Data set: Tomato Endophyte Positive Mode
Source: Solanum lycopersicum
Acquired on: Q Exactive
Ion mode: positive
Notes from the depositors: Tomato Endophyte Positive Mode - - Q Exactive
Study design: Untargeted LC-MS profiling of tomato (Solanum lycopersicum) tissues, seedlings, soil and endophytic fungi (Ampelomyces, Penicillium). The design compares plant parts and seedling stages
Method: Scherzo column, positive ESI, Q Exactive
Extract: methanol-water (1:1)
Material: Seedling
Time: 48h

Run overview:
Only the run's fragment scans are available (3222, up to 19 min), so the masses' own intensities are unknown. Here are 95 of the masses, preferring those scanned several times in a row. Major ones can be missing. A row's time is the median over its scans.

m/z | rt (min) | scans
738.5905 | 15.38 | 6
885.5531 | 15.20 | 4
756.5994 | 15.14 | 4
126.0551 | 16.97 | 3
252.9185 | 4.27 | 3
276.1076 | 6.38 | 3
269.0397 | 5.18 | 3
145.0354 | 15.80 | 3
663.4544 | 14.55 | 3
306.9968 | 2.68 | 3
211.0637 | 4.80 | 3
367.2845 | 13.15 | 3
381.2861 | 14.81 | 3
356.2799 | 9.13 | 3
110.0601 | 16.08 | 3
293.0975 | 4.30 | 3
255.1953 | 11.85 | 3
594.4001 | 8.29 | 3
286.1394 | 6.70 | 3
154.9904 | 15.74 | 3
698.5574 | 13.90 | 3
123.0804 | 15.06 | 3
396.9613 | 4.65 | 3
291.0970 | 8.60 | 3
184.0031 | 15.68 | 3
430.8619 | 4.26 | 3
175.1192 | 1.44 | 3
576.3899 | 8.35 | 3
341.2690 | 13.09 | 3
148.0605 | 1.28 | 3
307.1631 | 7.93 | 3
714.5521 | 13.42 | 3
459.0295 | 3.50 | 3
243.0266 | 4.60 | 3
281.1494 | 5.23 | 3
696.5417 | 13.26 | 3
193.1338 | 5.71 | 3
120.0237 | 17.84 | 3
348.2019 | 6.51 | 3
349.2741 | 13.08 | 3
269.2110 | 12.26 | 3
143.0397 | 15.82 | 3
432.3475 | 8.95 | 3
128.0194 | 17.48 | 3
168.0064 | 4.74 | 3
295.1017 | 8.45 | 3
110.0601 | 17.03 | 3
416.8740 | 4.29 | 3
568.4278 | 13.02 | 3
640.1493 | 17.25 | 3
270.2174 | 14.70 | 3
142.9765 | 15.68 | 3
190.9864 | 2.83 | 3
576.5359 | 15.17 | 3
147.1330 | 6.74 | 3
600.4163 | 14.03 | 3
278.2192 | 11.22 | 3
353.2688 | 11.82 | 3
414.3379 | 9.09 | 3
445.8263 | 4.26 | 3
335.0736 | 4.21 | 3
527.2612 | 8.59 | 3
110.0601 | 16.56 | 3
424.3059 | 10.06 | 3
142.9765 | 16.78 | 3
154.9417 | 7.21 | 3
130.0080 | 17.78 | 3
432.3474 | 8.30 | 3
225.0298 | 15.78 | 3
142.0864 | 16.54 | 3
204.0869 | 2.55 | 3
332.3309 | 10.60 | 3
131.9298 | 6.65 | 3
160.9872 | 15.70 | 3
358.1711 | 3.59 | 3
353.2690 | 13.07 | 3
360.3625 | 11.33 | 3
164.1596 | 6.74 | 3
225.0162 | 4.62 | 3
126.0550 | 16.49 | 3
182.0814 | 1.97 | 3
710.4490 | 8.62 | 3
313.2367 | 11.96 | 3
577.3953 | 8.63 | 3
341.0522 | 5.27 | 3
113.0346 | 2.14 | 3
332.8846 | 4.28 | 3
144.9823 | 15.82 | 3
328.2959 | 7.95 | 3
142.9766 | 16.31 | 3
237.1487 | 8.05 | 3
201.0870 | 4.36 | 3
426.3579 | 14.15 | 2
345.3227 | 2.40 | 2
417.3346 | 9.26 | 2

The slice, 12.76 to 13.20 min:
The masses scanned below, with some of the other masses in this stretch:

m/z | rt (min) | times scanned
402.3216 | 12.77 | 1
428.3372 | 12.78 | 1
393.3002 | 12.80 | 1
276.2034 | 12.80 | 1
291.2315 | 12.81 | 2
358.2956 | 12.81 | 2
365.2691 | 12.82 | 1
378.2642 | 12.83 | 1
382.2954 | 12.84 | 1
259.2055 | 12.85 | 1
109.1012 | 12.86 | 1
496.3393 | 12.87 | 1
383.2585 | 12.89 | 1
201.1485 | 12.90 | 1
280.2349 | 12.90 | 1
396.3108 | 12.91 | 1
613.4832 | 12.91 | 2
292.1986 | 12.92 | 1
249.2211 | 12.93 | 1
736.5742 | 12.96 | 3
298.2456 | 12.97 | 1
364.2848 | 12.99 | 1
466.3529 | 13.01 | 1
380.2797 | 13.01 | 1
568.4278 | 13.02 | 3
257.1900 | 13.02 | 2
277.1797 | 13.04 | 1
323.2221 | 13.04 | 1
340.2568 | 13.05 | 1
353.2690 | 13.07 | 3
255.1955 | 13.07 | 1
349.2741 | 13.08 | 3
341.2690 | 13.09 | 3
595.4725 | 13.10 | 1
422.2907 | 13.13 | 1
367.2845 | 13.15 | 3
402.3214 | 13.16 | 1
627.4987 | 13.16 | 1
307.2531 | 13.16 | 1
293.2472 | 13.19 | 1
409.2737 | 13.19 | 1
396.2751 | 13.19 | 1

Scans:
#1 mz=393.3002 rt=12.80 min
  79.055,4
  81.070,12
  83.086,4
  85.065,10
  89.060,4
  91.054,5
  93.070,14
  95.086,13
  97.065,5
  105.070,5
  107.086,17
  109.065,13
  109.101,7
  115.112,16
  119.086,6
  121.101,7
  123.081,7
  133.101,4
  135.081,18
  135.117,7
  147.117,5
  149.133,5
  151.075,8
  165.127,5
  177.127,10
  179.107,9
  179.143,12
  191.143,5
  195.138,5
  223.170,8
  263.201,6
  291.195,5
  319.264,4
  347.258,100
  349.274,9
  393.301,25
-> Peaks explained: 347.258 C22H35O3+, 135.081 C9H11O+, 107.086 C8H11+. Ion formula probably C24H41O4+. (p = 0.86)

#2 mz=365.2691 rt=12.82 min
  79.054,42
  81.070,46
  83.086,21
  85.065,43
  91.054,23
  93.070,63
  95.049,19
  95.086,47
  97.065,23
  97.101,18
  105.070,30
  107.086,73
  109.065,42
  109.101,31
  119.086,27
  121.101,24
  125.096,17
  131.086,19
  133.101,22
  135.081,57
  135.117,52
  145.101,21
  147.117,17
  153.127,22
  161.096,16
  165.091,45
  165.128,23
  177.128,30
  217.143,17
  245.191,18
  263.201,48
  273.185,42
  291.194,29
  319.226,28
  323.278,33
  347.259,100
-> Ion formula C22H37O4+; adduct and structure open. (p = 0.99)

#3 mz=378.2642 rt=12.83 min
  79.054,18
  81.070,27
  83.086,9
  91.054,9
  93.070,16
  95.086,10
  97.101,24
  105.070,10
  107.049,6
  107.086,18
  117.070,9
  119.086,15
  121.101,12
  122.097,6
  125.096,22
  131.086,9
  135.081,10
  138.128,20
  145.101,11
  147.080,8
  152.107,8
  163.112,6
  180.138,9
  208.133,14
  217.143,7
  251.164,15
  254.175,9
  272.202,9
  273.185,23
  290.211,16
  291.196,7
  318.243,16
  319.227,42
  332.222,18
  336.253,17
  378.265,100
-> Ion formula C22H36NO4+; adduct and structure open. (p = 0.98)

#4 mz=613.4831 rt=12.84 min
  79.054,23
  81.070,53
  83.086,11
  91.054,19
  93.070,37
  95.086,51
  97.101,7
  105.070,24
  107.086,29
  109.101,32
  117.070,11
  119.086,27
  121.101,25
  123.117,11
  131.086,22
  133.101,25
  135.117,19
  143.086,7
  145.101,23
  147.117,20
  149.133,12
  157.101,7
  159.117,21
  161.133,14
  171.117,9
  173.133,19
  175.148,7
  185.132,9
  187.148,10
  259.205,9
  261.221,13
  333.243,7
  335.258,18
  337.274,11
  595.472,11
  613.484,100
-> Peaks explained: 119.086 C9H11+, 109.101 C8H13+, 107.086 C8H11+, 95.086 C7H11+, 93.070 C7H9+, 81.070 C6H9+. Ion C39H65O5+, likely [M+H]+ of C39H64O5; structure open. (p = 0.95) Class: Glycerolipids.

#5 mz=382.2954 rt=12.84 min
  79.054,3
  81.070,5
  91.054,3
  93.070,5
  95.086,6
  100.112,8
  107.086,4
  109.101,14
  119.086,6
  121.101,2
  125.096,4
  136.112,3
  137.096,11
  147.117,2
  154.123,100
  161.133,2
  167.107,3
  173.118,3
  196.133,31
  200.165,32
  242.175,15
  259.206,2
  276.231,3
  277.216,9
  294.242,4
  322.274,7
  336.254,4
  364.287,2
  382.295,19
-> Assigned product ions: 200.165 C11H22NO2+, 154.123 C9H16NO+. Ion formula C22H40NO4+; adduct and structure open. (p = 0.99)

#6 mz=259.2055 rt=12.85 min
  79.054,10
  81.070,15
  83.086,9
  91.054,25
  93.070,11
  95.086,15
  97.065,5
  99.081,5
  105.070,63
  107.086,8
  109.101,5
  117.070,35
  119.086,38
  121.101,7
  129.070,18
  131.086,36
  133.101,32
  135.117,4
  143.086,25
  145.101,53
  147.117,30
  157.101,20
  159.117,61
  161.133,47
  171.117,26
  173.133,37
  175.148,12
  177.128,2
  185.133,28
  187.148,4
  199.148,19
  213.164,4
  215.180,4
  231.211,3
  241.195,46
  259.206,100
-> Assigned ions: 159.117 C12H15+, 105.070 C8H9+. Ion formula C18H27O+; adduct and structure open. (p = 1.00) Class: Fatty Acyls.

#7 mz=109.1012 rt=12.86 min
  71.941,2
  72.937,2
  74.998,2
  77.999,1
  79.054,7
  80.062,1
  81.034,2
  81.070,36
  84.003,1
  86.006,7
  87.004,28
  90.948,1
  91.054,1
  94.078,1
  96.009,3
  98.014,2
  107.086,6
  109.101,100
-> Fragments: 81.070 C6H9+, 79.054 C6H7+. Ion formula C8H13+; adduct and structure open. (p = 1.00)

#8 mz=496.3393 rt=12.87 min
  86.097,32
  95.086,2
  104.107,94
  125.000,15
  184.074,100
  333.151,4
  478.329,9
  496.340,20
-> Fragment formulas: 184.074 C5H15NO4P+, 125.000 C2H6O4P+, 104.107 C5H14NO+, 86.097 C5H12N+. lysophosphatidylcholine; LPC 16:0; C24H50NO7P; [M+H]+.

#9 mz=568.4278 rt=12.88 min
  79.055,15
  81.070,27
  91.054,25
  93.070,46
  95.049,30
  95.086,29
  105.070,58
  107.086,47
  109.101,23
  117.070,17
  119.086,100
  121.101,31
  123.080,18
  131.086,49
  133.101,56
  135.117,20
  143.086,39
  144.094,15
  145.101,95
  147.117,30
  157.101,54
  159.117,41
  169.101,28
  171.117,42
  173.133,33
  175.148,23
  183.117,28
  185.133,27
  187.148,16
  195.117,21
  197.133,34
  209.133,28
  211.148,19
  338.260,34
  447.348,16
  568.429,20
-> Ranked ion formulas (unconfirmed): C36H59NO2P+, score 0.12. Fragments with one fitting formula: 157.101 C12H13+, 145.101 C11H13+, 133.101 C10H13+, 119.086 C9H11+, 105.070 C8H9+.

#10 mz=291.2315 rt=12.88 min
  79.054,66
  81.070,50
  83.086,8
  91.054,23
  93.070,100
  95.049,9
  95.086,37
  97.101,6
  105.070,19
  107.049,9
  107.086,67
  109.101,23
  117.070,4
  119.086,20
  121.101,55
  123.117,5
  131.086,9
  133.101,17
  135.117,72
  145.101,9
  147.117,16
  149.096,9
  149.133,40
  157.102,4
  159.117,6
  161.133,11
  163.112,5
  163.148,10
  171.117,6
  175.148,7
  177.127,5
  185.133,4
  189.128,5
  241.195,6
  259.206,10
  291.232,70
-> Fragments: 135.117 C10H15+, 121.101 C9H13+, 107.086 C8H11+, 93.070 C7H9+, 81.070 C6H9+, 79.054 C6H7+. Ion formula C19H31O2+; adduct and structure open. (p = 1.00)

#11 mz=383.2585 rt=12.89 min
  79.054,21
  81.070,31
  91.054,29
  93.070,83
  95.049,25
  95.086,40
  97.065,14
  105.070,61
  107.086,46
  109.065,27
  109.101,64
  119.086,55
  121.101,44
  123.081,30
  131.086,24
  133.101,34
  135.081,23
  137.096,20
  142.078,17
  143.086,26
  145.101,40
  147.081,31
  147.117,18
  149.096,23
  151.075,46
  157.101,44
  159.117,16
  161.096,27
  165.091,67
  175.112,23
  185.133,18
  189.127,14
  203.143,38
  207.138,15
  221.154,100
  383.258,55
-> Assigned product ions: 221.154 C14H21O2+, 93.070 C7H9+. Ion formula C25H35O3+; adduct and structure open. (p = 1.00) Class: Prenol lipids.

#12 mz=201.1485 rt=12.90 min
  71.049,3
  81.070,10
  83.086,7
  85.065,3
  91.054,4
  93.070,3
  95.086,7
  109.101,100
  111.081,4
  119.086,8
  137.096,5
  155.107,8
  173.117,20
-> Fragments: 173.117 C9H17O3+, 109.101 C8H13+, 81.070 C6H9+. Ion formula C11H21O3+; adduct and structure open. (p = 1.00)

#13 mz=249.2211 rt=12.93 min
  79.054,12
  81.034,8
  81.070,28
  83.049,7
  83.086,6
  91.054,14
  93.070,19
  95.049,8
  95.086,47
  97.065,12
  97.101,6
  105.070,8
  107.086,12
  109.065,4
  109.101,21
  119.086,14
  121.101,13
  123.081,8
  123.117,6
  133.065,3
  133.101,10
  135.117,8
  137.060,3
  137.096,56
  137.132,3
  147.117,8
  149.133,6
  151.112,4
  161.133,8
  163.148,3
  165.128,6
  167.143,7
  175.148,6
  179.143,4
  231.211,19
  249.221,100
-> Assigned ions: 137.096 C9H13O+, 95.086 C7H11+. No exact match. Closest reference: b-Caryophyllene oxide, C=C1CCC2OC2(C)CCC2C1CC2(C)C ([M+H]+ 221.1900), shifted by +28.0313 (+C2H4). 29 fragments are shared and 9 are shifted. So [M+H]+ of C17H28O. Treat the relationship as a lead only.

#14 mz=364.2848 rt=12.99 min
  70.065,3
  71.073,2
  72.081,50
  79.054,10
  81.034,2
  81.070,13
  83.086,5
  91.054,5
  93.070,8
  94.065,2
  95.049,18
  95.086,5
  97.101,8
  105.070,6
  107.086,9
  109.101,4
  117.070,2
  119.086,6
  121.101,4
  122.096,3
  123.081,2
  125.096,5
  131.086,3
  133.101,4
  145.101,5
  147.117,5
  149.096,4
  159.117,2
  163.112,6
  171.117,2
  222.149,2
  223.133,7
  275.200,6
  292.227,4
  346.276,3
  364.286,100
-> Fragments: 95.049 C6H7O+, 81.070 C6H9+, 79.054 C6H7+, 72.081 C4H10N+. Ion formula C22H38NO3+; adduct and structure open. (p = 0.99)

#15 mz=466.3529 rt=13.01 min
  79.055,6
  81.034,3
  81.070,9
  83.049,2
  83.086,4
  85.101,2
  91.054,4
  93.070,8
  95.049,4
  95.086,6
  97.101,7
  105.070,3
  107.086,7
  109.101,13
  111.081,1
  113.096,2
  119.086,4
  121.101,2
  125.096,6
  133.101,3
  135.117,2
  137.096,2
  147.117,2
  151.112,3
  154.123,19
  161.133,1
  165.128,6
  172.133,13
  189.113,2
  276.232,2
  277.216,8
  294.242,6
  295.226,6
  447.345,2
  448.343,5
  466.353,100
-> Assigned product ions: 277.216 C18H29O2+, 172.133 C9H18NO2+, 154.123 C9H16NO+, 109.101 C8H13+, 93.070 C7H9+, 81.070 C6H9+. Ion formula probably C27H48NO5+. (p = 0.50)

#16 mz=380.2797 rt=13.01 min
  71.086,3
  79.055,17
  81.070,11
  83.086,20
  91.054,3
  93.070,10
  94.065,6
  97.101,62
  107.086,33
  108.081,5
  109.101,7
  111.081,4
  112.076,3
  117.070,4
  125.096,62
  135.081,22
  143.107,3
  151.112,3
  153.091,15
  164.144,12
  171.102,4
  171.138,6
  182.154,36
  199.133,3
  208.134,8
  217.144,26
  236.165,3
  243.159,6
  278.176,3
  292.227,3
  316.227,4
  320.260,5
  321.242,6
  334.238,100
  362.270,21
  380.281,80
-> Fragments: 334.238 C20H32NO3+, 125.096 C8H13O+, 97.101 C7H13+. Ion C22H38NO4+, likely [M+H]+ of C22H37NO4; structure open. (p = 0.95) Class: Fatty Acyls.

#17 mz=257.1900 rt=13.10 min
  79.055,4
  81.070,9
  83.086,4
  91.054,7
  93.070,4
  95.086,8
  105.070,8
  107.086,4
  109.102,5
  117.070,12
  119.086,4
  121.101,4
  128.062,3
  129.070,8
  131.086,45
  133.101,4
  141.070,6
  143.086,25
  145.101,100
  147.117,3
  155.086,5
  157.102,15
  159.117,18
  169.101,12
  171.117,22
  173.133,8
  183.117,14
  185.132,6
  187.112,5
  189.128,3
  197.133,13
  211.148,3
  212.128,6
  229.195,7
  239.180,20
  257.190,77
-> Assigned ions: 145.101 C11H13+, 131.086 C10H11+. Ion formula C18H25O+; adduct and structure open. (p = 1.00)

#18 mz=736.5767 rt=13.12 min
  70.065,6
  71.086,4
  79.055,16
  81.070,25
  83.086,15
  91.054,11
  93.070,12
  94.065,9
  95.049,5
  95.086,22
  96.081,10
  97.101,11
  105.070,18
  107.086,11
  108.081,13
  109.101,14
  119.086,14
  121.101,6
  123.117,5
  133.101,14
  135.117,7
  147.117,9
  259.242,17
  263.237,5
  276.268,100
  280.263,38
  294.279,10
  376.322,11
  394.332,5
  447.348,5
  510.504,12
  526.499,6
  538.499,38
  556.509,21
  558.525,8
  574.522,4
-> Peaks explained: 538.499 C37H64NO+, 280.263 C18H34NO+, 276.268 C19H34N+, 81.070 C6H9+. Ion C43H78NO8+, likely [M+H]+ of C43H77NO8; structure open. (p = 0.93)

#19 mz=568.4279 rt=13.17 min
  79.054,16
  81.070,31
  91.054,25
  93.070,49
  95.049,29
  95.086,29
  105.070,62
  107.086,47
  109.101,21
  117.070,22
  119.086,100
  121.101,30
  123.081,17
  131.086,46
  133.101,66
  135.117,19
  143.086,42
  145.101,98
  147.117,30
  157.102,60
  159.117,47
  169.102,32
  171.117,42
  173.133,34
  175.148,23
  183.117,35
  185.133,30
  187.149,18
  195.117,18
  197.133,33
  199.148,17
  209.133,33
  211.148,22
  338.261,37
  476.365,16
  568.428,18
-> Ranked ion formulas (unconfirmed): C36H59NO2P+, score 0.14. Fragments with one fitting formula: 157.102 C12H13+, 145.101 C11H13+, 133.101 C10H13+, 119.086 C9H11+, 105.070 C8H9+.

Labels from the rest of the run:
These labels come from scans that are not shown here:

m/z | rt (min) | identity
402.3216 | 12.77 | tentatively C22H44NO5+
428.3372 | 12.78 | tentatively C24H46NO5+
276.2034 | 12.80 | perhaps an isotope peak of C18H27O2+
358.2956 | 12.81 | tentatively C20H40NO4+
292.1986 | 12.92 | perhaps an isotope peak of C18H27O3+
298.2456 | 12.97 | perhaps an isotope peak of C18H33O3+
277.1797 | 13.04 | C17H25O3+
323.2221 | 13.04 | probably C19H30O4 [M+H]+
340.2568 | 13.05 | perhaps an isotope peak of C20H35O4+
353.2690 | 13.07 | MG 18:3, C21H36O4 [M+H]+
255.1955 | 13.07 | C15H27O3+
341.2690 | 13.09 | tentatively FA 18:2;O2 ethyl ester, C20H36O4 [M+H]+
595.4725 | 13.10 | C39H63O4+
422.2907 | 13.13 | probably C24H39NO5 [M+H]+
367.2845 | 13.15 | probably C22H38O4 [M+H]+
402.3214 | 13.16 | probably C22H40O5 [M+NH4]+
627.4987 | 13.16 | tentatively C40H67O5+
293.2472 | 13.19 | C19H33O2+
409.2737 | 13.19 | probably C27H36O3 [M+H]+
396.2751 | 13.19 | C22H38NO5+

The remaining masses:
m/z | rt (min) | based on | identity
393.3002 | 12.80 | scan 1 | tentatively C24H41O4+
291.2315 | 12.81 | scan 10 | C19H31O2+
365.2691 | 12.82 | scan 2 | C22H37O4+
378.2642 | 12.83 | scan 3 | C22H36NO4+
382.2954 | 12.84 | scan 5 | C22H40NO4+
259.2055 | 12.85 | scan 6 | C18H27O+
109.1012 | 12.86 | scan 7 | C8H13+
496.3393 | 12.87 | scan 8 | LPC 16:0, C24H50NO7P [M+H]+
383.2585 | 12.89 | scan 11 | C25H35O3+
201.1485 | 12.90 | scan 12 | C11H21O3+
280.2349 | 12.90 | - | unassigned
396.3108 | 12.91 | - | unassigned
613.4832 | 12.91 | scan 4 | probably C39H64O5 [M+H]+
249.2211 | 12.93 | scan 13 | probably C17H28O [M+H]+
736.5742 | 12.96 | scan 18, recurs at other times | probably C43H77NO8 [M+H]+ (perhaps background, or a peak's tail)
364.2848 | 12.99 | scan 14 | C22H38NO3+
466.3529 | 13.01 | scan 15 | tentatively C27H48NO5+
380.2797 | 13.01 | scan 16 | probably C22H37NO4 [M+H]+
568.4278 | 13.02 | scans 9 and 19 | unassigned
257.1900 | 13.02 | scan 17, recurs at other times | C18H25O+ (perhaps background, or a peak's tail)
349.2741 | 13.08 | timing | probably [M+H-H2O]+ of the molecule that gives 367.2845 (C22H38O4)
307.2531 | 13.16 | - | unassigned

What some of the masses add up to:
- At 13.15 min, 2 masses probably come from one molecule, C22H38O4: 367.2845 [M+H]+ and 349.2741 [M+H-H2O]+.